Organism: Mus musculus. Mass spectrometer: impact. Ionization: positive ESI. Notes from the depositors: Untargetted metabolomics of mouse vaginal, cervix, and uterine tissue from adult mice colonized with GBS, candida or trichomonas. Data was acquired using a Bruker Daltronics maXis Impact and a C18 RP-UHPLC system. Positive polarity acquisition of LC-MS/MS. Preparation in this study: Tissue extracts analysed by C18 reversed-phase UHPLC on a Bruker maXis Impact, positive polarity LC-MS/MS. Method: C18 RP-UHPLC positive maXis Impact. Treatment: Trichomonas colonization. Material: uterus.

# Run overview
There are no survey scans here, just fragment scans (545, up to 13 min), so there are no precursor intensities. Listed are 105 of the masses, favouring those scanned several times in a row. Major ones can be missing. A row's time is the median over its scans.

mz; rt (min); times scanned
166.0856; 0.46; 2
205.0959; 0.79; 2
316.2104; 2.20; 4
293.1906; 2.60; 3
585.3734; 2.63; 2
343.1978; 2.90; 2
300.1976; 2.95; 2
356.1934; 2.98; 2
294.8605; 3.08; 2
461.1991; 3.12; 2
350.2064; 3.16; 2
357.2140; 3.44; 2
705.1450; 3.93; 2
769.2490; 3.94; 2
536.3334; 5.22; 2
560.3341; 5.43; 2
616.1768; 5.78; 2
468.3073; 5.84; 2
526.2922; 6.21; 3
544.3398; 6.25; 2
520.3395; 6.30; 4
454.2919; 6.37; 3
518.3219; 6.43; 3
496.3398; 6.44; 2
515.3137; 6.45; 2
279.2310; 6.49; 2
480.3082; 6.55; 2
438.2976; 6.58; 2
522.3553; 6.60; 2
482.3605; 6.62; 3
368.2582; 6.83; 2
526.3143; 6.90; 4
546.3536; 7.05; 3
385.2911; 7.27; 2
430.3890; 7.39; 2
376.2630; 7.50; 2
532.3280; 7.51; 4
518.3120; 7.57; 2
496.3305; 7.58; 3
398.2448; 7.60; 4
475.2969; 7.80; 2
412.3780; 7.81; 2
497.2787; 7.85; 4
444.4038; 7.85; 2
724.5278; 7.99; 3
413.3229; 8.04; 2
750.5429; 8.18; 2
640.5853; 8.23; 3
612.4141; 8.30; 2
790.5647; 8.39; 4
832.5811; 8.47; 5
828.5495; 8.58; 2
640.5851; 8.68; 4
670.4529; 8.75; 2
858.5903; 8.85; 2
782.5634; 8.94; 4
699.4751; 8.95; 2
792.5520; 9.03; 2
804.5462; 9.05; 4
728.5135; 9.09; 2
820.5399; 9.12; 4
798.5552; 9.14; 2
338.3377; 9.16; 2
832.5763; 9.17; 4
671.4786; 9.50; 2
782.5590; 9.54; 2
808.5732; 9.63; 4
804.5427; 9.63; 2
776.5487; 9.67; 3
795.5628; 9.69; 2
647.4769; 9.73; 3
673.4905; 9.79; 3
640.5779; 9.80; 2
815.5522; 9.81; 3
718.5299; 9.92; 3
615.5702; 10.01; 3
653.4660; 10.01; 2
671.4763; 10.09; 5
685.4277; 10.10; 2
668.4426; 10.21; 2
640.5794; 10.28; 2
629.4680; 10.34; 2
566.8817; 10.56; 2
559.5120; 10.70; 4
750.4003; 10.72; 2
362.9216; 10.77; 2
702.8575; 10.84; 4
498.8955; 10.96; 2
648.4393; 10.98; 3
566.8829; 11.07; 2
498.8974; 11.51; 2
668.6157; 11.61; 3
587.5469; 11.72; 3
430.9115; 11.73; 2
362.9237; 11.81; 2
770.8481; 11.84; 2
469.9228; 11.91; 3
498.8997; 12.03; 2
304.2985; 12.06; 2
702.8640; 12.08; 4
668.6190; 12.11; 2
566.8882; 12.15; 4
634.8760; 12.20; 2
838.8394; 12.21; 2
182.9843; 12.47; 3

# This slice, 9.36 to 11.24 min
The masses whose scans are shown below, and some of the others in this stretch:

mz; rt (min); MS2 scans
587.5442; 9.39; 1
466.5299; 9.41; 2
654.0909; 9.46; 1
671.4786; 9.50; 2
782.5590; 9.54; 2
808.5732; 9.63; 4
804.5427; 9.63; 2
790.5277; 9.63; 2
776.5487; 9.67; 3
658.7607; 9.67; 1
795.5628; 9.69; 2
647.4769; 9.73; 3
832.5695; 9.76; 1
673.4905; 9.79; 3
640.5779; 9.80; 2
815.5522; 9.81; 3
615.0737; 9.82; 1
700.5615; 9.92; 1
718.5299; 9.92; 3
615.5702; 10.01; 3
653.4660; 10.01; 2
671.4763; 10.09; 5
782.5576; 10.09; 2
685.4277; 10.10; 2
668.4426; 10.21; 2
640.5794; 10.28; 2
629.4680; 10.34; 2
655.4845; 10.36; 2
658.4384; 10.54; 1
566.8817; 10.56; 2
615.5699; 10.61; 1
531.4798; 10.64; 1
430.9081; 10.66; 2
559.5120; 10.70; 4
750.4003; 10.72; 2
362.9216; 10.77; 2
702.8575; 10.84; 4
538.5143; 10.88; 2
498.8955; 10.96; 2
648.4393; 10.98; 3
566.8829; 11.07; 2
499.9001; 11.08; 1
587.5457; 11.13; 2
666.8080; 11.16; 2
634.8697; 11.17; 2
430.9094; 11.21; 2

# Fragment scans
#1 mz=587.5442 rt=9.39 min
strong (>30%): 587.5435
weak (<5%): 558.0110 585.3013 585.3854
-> Likely inorganic or metal-containing ion. A better scan would help confirm this.

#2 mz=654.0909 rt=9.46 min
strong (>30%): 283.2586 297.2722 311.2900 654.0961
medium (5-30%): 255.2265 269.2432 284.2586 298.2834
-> Likely inorganic or metal-containing ion. A better scan would help confirm this.

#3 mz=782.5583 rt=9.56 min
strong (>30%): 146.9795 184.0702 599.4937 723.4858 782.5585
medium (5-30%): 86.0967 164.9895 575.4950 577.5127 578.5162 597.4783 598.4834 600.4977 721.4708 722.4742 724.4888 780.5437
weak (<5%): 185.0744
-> Ion formula probably C42H80NNaO8P+. Likely class: Glycerophospholipids. What was isolated is the M+2 isotope of that ion.

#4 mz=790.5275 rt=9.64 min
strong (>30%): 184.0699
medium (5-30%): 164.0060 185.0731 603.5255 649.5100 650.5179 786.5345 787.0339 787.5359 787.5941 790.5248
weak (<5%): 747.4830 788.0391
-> Ion formula probably C45H75NO8P+. What was isolated is the M+2 isotope of that ion.

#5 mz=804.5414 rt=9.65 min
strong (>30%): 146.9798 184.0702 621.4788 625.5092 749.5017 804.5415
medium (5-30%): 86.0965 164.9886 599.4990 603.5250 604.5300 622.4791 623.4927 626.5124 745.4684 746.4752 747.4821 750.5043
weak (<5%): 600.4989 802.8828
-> Losses from the precursor: C3H9N to 745.4684. Small ions: 86.0965 C5H12N+.

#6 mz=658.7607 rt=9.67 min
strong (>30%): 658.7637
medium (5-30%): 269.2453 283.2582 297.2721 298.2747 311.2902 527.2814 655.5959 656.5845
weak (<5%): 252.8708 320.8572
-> Likely inorganic or metal-containing ion. A better scan would help confirm this.

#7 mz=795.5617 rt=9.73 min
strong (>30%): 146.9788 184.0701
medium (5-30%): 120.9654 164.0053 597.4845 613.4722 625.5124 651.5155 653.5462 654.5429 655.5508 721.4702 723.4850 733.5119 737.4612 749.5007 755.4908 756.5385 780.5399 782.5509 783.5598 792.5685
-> Ion formula probably C44H80N2O8P+.

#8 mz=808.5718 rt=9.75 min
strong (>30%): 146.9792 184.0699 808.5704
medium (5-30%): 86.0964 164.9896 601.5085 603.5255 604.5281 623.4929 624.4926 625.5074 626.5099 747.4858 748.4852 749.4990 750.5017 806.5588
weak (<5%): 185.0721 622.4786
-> Ion formula probably C46H81NO8P+. What was isolated is the M+2 isotope of that ion.

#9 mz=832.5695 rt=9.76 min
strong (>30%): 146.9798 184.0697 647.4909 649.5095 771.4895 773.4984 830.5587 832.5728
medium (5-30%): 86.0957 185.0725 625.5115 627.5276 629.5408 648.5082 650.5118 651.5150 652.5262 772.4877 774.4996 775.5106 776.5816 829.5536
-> Losses from the precursor: C3H9N to 773.4984. Small ions: 86.0957 C5H12N+.

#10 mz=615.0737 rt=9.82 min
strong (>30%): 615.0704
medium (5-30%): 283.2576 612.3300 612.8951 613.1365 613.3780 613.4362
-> Ion formula probably C29H25Cl2N2O7S+. A better scan would help confirm this.

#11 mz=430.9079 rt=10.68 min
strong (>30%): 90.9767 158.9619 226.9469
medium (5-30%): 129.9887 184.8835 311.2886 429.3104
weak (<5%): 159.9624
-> Likely inorganic or metal-containing ion.

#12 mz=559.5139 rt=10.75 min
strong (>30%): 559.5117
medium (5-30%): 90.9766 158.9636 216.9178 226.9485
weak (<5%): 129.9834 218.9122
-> Likely inorganic or metal-containing ion.

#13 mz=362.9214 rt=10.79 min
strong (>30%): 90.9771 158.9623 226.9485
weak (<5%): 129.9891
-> Likely inorganic or metal-containing ion.

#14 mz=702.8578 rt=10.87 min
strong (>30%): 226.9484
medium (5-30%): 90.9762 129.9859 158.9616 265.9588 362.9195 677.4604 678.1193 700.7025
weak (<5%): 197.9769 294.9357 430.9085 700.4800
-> Reads as salt cluster ion (C7H14O21P2Na9+).

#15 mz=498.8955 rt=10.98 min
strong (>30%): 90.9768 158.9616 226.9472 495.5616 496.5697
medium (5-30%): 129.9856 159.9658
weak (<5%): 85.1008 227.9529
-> Likely inorganic or metal-containing ion.

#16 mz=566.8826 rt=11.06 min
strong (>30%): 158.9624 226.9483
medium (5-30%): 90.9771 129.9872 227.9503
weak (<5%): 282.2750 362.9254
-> Likely inorganic or metal-containing ion.

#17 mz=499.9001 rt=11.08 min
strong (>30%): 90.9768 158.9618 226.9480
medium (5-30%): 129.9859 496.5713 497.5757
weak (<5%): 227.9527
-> Likely inorganic or metal-containing ion.

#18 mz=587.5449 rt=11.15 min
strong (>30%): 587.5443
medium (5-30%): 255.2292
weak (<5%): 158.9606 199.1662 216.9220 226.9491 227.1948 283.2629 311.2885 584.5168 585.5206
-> Likely inorganic or metal-containing ion. A better scan would help confirm this.

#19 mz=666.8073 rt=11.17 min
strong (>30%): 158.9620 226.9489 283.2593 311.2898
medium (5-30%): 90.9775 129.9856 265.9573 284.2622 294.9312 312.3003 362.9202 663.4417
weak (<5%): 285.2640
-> Likely inorganic or metal-containing ion.

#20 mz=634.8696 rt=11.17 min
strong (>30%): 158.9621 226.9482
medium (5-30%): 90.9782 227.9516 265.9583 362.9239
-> Likely inorganic or metal-containing ion.

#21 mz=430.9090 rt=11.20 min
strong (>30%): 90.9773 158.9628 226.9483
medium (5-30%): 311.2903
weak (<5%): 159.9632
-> Likely inorganic or metal-containing ion.

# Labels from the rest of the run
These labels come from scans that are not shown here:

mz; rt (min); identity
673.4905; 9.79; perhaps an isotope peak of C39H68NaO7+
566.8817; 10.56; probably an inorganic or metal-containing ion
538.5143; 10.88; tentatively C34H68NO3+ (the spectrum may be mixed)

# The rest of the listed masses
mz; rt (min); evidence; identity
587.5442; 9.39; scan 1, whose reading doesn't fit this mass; unknown
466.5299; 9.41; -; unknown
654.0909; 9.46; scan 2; probably an inorganic or metal-containing ion
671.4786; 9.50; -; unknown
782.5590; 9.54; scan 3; perhaps an isotope peak of C42H80NNaO8P+
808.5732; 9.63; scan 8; perhaps an isotope peak of C46H81NO8P+
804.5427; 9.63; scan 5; unknown
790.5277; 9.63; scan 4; perhaps an isotope peak of C45H75NO8P+
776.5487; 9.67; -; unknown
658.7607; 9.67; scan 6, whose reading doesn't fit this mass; unknown
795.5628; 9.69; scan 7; tentatively C44H80N2O8P+
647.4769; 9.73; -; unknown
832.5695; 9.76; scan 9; unknown
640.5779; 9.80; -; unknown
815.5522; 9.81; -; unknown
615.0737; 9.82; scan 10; tentatively C29H25Cl2N2O7S+
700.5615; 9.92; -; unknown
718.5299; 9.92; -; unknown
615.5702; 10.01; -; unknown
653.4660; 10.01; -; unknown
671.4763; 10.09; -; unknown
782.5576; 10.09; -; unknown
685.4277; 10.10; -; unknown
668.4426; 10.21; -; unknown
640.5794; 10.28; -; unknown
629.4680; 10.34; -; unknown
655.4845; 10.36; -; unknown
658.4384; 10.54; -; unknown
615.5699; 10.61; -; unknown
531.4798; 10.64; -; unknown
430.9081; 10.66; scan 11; probably an inorganic or metal-containing ion
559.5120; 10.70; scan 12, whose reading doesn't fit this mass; unknown
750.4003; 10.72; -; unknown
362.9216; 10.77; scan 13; probably an inorganic or metal-containing ion
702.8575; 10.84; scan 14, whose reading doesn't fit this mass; unknown
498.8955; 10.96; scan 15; probably an inorganic or metal-containing ion
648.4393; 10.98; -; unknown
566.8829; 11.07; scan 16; probably an inorganic or metal-containing ion
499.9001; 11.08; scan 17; probably an inorganic or metal-containing ion
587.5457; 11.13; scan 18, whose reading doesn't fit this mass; unknown
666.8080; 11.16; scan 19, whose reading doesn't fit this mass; unknown
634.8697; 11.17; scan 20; probably an inorganic or metal-containing ion
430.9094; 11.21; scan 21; probably an inorganic or metal-containing ion